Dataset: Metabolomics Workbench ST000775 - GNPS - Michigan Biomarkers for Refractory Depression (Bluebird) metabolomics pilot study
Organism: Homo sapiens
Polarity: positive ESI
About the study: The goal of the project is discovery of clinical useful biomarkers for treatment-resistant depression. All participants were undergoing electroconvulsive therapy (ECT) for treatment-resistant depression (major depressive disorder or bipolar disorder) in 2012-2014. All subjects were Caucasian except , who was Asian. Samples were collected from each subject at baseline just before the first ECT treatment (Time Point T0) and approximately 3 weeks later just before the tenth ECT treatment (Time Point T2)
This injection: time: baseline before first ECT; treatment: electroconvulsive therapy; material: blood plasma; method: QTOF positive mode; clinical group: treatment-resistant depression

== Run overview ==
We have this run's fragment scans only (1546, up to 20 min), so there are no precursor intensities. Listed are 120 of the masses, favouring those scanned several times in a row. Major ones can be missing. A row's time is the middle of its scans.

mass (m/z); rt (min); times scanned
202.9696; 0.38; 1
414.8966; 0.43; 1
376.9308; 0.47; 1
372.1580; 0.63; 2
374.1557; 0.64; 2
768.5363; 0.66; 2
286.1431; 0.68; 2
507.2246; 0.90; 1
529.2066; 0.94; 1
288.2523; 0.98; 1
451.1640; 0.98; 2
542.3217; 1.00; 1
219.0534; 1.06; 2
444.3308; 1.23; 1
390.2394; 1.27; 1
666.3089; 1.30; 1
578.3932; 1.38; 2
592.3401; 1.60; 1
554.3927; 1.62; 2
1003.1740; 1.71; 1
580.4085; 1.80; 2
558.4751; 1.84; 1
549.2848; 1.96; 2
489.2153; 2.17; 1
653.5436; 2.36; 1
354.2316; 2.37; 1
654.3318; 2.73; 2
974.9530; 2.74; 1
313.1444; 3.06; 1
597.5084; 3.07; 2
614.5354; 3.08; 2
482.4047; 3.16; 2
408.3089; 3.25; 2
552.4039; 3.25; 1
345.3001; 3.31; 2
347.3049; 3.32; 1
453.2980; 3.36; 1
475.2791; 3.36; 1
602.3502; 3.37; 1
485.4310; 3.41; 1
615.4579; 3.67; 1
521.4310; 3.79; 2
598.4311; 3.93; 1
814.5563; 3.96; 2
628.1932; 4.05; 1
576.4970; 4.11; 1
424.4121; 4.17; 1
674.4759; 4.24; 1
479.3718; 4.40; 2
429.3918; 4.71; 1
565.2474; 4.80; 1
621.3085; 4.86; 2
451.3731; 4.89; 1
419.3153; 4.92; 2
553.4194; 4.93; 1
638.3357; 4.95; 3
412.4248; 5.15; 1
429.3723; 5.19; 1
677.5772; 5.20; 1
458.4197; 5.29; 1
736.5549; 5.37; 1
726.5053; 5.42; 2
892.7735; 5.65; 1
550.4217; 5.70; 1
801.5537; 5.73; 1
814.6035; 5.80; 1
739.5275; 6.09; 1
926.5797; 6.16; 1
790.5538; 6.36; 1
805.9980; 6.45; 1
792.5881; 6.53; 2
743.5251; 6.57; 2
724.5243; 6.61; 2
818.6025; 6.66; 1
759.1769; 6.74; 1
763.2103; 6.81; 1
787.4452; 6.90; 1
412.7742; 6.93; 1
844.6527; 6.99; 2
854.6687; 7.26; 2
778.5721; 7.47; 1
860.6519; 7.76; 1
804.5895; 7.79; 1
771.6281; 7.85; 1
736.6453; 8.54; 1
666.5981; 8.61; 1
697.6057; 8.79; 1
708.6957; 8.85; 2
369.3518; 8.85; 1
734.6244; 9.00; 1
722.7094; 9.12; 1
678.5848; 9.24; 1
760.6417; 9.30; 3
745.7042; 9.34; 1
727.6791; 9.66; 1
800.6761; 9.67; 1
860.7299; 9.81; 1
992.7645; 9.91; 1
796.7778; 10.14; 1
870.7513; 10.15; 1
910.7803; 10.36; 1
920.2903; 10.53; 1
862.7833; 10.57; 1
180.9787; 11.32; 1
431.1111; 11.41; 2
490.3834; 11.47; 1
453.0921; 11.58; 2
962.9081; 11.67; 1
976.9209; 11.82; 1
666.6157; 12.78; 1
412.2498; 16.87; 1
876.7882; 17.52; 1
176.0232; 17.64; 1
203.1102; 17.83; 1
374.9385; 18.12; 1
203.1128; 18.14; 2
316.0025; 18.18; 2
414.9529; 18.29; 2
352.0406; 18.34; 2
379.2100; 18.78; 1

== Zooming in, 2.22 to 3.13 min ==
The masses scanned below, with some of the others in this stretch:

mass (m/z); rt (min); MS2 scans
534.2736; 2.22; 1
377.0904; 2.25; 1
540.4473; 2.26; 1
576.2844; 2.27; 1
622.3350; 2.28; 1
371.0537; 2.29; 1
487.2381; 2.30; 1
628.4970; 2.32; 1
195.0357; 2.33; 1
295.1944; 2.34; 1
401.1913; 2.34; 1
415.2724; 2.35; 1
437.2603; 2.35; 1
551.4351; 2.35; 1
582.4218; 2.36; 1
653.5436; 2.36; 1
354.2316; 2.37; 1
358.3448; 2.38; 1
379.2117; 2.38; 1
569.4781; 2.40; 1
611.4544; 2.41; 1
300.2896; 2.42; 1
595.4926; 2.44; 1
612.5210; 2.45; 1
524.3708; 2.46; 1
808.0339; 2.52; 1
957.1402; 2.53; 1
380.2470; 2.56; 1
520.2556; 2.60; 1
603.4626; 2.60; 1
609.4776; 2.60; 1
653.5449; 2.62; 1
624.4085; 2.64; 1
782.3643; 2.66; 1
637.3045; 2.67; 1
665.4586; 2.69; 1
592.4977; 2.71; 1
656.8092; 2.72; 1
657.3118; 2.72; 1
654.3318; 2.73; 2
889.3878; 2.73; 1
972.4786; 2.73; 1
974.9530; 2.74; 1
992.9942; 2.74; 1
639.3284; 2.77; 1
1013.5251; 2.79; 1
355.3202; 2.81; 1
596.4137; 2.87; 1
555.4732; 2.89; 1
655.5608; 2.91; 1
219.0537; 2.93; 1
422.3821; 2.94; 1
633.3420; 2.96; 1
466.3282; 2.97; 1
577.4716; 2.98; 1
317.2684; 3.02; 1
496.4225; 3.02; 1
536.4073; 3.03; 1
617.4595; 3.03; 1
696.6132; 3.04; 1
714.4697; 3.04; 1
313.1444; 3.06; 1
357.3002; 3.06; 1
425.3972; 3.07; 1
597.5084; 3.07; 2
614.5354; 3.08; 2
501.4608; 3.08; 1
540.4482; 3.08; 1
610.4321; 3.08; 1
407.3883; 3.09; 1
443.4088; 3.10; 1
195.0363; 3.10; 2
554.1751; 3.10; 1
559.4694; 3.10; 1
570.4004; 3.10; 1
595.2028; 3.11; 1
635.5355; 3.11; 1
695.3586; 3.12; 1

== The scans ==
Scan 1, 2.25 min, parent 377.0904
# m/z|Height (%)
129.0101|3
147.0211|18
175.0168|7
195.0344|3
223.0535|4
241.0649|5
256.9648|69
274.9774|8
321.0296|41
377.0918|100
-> Likely iron adduct ion: FeC17H23NO5+. (p = 0.82)

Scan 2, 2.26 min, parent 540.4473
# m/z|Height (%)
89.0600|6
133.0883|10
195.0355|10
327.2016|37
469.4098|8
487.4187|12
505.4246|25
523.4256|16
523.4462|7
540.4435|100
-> Losses from the precursor: NH3 to 523.4256. By mass alone: 89.0600 C4H9O2+. Commonly read as 89.0600 (polyethylene glycol unit), though other structures fit.

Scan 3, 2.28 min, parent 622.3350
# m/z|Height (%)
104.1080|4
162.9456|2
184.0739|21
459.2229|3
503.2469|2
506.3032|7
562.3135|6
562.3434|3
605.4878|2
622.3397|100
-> Tentative composition C29H53NO11P+. (p = 0.54).
Annotated peaks:
  622.3397 C29H53NO11P+ (precursor)
  562.3135 C27H49NO9P+ loss of C2H4O2
  506.3032 C28H45NO5P+
  184.0739 C5H15NO4P+
  104.1080 C5H14NO+

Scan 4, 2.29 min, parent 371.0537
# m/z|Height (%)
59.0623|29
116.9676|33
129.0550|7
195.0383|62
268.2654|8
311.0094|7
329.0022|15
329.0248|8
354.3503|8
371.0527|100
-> Likely metal adduct ion. A better scan would help confirm this. (p = 0.69)

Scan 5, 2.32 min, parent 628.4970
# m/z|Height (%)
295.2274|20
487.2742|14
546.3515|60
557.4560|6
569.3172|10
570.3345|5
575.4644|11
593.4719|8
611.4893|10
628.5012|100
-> Tentative composition C32H70NO10+. A better scan would help confirm this.

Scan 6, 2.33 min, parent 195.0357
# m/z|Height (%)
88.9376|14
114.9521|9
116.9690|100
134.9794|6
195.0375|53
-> Likely inorganic or metal-containing ion. (p = 0.80)

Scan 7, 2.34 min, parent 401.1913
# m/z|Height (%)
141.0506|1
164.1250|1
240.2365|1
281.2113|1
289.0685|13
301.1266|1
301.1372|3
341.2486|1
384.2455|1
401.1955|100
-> Tentative composition C21H30NaO6+. (p = 0.72).
Annotated peaks:
  401.1955 C21H30NaO6+ (precursor)
  289.0685 C13H14NaO6+

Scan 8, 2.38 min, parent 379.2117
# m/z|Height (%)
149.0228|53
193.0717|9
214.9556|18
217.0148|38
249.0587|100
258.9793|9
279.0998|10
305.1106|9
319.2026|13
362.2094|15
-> Tentative composition C21H31O6+. Another ion of the same compound would help confirm this.

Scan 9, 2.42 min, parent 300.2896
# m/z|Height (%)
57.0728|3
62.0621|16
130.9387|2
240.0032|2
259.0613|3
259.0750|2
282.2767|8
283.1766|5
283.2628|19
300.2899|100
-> Ion formula C18H38NO2+; adduct and structure open.

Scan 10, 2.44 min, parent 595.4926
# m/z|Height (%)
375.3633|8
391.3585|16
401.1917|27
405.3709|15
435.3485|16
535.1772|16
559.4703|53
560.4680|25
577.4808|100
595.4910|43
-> C36H67O6+; most likely C36H66O6 as [M+H]+. No structure assigned. (p = 0.83).
Candidates for C36H66O6 [M+H]+, with the chance of each:
  5% CCCCCCC(O)CC=CCCCCCCC(C(=O)O)C(=CCC(O)CCCCCC)CCCCCCCC(=O)O
  4% CCCCCCC(O)CC=CCCCCCCC(C(=O)O)C(=CCCCCCCCCO)CCCCCCCC(=O)O
  91% not listed
Annotated peaks:
  595.4910 C36H67O6+ (precursor)
  577.4808 C36H65O5+ loss of H2O
  559.4703 C36H63O4+ loss of 2 H2O
  435.3485 C27H47O4+
  405.3709 C27H49O2+
  391.3585 C26H47O2+
  375.3633 C26H47O+

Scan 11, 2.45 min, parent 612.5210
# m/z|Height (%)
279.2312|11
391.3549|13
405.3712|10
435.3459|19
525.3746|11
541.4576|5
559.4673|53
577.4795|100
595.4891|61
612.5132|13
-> Appears at about the same time as scan 10, and together they fit one molecule, C36H66O6, as [M+H]+ there and [M+NH4]+ here. So this ion is probably C36H70NO6+.

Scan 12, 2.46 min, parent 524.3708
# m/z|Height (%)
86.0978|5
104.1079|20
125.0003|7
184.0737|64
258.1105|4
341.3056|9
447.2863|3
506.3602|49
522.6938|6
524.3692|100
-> Fragments are those of a lysophosphatidylcholine. Mass fits LPC 18:0, C26H54NO7P, as [M+H]+.
Annotated peaks:
  524.3692 C26H55NO7P+ (precursor)
  506.3602 C26H53NO6P+ loss of H2O
  447.2863 C23H44O6P+
  341.3056 C21H41O3+
  258.1105 C8H21NO6P+
  184.0737 C5H15NO4P+
  125.0003 C2H6O4P+
  104.1079 C5H14NO+
  86.0978 C5H12N+

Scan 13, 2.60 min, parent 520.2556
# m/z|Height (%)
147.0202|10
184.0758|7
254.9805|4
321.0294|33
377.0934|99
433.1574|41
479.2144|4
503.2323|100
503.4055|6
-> Losses from the precursor: NH3 to 503.2323. Formula candidates: C33H34N3O3+, score 0.27.

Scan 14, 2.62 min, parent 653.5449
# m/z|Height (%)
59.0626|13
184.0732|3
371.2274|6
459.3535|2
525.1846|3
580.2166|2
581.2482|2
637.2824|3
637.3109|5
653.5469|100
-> Tentative composition C38H73N2O6+. Another ion of the same compound would help confirm this.

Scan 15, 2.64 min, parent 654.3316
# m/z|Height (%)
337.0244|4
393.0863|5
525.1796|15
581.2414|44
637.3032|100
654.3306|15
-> [M+NH4]+ of C33H50O8P2; best candidate, uncertain: CC(C)(C)c1ccc(OP2(=O)OCC3(CO2)COP(=O)(Oc2ccc(C(C)(C)C)cc2C(C)(C)C)OC3)c(C(C)(C)C)c1. (p = 0.63).
Candidates for C33H50O8P2 [M+NH4]+, with the chance of each:
  63% CC(C)(C)c1ccc(OP2(=O)OCC3(CO2)COP(=O)(Oc2ccc(C(C)(C)C)cc2C(C)(C)C)OC3)c(C(C)(C)C)c1
  37% not listed
Annotated peaks:
  654.3306 C33H54NO8P2+ (precursor)
  637.3032 C33H51O8P2+ loss of NH3
  581.2414 C29H43O8P2+ loss of C4H11N
  525.1796 C25H35O8P2+
  393.0863 C15H23O8P2+

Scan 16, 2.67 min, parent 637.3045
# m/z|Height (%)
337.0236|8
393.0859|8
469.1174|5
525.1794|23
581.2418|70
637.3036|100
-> Appears at about the same time as scan 15, and the two masses fit one molecule, C33H50O8P2, as [M+NH4]+ there and [M+H]+ here. The ion is then C33H51O8P2+.
Annotated peaks:
  637.3036 C33H51O8P2+ (precursor)
  581.2418 C29H43O8P2+ loss of C4H8
  525.1794 C25H35O8P2+
  469.1174 C21H27O8P2+
  393.0859 C15H23O8P2+
  337.0236 C11H15O8P2+

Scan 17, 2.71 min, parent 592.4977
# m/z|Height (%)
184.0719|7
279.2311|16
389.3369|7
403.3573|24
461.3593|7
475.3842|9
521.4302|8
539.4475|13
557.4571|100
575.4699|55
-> C36H66NO5+; most likely C36H62O5 as [M+NH4]+. No structure assigned. (p = 0.91).
Annotated peaks:
  575.4699 C36H63O5+ loss of NH3
  557.4571 C36H61O4+ loss of H2O + NH3
  539.4475 C36H59O3+ loss of 2 H2O + NH3
  403.3573 C27H47O2+
  279.2311 C18H31O2+

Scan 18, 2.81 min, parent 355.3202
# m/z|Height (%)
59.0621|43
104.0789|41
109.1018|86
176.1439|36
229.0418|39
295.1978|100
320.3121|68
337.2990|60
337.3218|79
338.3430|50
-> By mass alone: 109.1018 C8H13+.

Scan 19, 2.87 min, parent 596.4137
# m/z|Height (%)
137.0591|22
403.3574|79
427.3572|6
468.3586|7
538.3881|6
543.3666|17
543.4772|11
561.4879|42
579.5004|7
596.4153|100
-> C33H58NO8+; most likely C33H54O8 as [M+NH4]+. No structure assigned. (p = 0.97).
Annotated peaks:
  596.4153 C33H58NO8+ (precursor)
  543.3666 C33H51O6+ loss of 2 H2O + NH3
  427.3572 C29H47O2+
  403.3574 C27H47O2+
  137.0591 C8H9O2+

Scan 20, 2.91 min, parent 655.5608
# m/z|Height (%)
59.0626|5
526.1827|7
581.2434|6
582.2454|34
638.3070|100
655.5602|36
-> Tentative composition C38H75N2O6+. Another ion of the same compound would help confirm this. Much of the strong signal is not assigned to this ion.

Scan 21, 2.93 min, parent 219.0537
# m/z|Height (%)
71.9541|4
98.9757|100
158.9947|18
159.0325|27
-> Likely metal adduct ion. (p = 0.60)

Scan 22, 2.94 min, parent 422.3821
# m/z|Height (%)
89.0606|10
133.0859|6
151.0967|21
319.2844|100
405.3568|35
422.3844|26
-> C23H52NO5+; most likely C23H48O5 as [M+NH4]+. No structure assigned. (p = 0.97). Likely class: Organooxygen compounds.
Annotated peaks:
  422.3844 C23H52NO5+ (precursor)
  405.3568 C23H49O5+ loss of NH3
  319.2844 C18H39O4+
  151.0967 C6H15O4+

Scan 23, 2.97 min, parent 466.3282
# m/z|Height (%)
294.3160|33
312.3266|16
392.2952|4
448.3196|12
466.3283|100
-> C23H49NO6P+; most likely C23H48NO6P as [M+H]+. No structure assigned. (p = 0.98). Likely class: Glycerophospholipids.
Annotated peaks:
  466.3283 C23H49NO6P+ (precursor)
  448.3196 C23H47NO5P+ loss of H2O
  392.2952 C20H43NO4P+ loss of C3H6O2
  312.3266 C20H42NO+
  294.3160 C20H40N+

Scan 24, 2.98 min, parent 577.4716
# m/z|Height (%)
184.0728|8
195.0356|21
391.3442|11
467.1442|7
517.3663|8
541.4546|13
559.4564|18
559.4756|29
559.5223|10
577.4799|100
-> Losses from the precursor: 2 H2O to 541.4546.

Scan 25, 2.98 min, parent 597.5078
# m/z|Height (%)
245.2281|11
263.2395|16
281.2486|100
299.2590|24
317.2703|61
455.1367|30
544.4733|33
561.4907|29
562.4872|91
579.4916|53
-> Tentative composition C36H69O6+. (p = 0.64).
Annotated peaks:
  561.4907 C36H65O4+ loss of 2 H2O
  317.2703 C18H37O4+
  299.2590 C18H35O3+
  281.2486 C18H33O2+
  263.2395 C18H31O+
  245.2281 C18H29+

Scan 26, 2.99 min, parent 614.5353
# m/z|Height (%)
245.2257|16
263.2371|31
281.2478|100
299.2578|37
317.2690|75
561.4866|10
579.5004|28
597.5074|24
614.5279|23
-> C36H72NO6+; most likely C36H68O6 as [M+NH4]+. No structure assigned. (p = 0.91).
Annotated peaks:
  597.5074 C36H69O6+ loss of NH3
  579.5004 C36H67O5+ loss of H2O + NH3
  561.4866 C36H65O4+ loss of 2 H2O + NH3
  317.2690 C18H37O4+
  299.2578 C18H35O3+
  281.2478 C18H33O2+
  263.2371 C18H31O+
  245.2257 C18H29+

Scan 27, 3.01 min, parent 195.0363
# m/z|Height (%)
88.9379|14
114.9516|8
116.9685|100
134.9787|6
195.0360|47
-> Likely inorganic or metal-containing ion. (p = 0.80)

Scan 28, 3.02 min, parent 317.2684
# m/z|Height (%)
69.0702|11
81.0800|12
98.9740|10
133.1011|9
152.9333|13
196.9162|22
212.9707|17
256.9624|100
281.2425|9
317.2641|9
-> Tentative composition C18H37O4+. A better scan would help confirm this. Much of the strong signal is not assigned to this ion.

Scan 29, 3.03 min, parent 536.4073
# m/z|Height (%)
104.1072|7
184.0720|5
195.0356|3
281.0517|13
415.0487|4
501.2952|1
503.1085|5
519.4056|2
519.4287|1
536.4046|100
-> Tentative composition C28H59NO6P+. A better scan would help confirm this.

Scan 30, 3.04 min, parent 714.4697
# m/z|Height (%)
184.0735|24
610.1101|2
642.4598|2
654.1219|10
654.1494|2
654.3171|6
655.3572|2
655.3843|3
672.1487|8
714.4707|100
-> Tentative composition C38H69NO9P+.

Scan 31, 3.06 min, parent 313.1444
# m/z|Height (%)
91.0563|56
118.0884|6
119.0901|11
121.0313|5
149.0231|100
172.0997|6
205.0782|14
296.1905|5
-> [M+H]+ of C19H20O4; a weak lead is Benzyl butyl phthalate, CCCCOC(=O)c1ccccc1C(=O)OCc1ccccc1 or something close to it. A better scan would help confirm this. (p = 0.56).
Annotated peaks:
  149.0231 C8H5O3+

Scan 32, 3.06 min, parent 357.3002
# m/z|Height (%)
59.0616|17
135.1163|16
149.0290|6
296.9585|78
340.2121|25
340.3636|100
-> Tentative composition C21H41O4+. A better scan would help confirm this.

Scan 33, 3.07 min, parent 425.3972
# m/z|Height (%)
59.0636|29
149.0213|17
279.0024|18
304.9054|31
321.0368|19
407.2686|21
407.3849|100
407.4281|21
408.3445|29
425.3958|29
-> Tentative composition C27H53O3+. A better scan would help confirm this.

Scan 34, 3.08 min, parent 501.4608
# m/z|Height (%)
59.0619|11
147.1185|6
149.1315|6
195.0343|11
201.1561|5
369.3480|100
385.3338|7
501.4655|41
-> Formula candidates: C29H61N2O4+, score 0.11.

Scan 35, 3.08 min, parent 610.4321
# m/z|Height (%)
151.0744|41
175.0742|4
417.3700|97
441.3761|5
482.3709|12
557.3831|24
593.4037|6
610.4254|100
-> No confident match or formula.

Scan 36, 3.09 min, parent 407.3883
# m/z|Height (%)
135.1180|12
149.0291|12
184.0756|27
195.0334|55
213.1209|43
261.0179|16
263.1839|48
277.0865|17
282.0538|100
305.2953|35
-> Tentative composition C27H51O2+. Possibly formed in the source.

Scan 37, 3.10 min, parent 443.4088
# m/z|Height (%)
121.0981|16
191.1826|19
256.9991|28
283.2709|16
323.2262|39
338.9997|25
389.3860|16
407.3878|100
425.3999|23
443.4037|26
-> Tentative composition C27H55O4+.

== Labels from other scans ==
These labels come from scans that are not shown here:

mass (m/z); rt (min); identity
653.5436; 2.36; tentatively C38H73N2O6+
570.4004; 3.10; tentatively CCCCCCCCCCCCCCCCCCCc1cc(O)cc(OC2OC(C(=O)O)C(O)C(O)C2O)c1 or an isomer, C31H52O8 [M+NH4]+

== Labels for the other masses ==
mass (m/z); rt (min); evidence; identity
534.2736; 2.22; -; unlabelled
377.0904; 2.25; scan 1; probably an iron adduct ion
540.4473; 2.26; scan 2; unlabelled
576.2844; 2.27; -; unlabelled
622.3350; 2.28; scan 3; tentatively C29H53NO11P+
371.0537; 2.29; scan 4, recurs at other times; probably a metal adduct ion (perhaps background, or a peak's tail)
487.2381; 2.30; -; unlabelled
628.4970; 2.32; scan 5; tentatively C32H70NO10+
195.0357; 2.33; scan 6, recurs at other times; probably an inorganic or metal-containing ion (perhaps background, or a peak's tail)
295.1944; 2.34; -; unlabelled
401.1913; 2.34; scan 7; tentatively C21H30NaO6+
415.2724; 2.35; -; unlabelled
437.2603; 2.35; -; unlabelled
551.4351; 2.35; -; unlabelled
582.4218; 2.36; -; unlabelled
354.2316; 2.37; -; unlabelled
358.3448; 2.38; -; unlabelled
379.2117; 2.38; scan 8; tentatively C21H31O6+
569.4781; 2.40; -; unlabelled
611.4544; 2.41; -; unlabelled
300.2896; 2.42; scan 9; probably C18H38NO2+
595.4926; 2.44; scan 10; probably C36H66O6 [M+H]+
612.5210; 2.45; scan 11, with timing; probably [M+NH4]+ of the molecule that gives 595.4926 (C36H66O6)
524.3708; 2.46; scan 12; LPC 18:0, C26H54NO7P [M+H]+
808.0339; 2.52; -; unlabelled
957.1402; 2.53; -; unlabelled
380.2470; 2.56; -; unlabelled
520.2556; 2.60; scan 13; unlabelled
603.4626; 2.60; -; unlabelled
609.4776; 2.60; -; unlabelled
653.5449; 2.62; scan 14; tentatively C38H73N2O6+
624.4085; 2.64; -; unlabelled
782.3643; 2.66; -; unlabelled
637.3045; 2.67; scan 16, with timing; probably [M+H]+ of the molecule that gives 654.3318 (C33H50O8P2), usually a lab contaminant
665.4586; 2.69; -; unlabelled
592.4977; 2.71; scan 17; probably C36H62O5 [M+NH4]+
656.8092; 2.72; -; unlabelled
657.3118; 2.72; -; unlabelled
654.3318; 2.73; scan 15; tentatively CC(C)(C)c1ccc(OP2(=O)OCC3(CO2)COP(=O)(Oc2ccc(C(C)(C)C)cc2C(C)(C)C)OC3)c(C(C)(C)C)c1, C33H50O8P2 [M+NH4]+, usually a lab contaminant
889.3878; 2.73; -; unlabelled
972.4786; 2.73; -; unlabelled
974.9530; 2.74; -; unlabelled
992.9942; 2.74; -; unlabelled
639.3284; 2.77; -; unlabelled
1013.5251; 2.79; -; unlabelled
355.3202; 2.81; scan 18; unlabelled
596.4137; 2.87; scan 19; probably C33H54O8 [M+NH4]+
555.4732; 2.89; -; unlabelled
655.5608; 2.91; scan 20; tentatively C38H75N2O6+ (the spectrum may be mixed)
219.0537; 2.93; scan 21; probably a metal adduct ion
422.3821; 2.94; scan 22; probably C23H48O5 [M+NH4]+
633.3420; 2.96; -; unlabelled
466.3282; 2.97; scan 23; probably C23H48NO6P [M+H]+
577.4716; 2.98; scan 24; unlabelled
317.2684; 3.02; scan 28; tentatively C18H37O4+ (the spectrum may be mixed)
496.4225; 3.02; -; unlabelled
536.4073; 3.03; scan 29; tentatively C28H59NO6P+
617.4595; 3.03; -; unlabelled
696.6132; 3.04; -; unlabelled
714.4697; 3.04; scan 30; tentatively C38H69NO9P+
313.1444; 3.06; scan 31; tentatively Benzyl butyl phthalate or an isomer, C19H20O4 [M+H]+, usually a lab contaminant
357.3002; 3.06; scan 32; tentatively C21H41O4+
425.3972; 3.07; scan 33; tentatively C27H53O3+
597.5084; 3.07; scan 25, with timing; probably [M+H]+ of the molecule that gives 614.5354 (C36H68O6)
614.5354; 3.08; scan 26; probably C36H68O6 [M+NH4]+
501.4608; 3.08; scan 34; unlabelled
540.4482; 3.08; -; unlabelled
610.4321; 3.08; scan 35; unlabelled
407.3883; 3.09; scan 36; tentatively C27H51O2+
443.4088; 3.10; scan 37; tentatively C27H55O4+
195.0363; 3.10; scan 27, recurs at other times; probably an inorganic or metal-containing ion (perhaps background, or a peak's tail)
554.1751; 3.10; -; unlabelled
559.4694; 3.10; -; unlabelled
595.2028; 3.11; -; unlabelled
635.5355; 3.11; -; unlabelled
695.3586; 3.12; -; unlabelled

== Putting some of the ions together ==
- At 2.44 min, 2 masses probably come from one molecule, C36H66O6: 595.4926 [M+H]+ and 612.5210 [M+NH4]+.
- At 2.73 min, 2 masses probably come from one molecule, tentatively CC(C)(C)c1ccc(OP2(=O)OCC3(CO2)COP(=O)(Oc2ccc(C(C)(C)C)cc2C(C)(C)C)OC3)c(C(C)(C)C)c1 (C33H50O8P2), usually a lab contaminant: 654.3318 [M+NH4]+ and 637.3045 [M+H]+.
- At 3.08 min, 2 masses probably come from one molecule, C36H68O6: 614.5354 [M+NH4]+ and 597.5084 [M+H]+.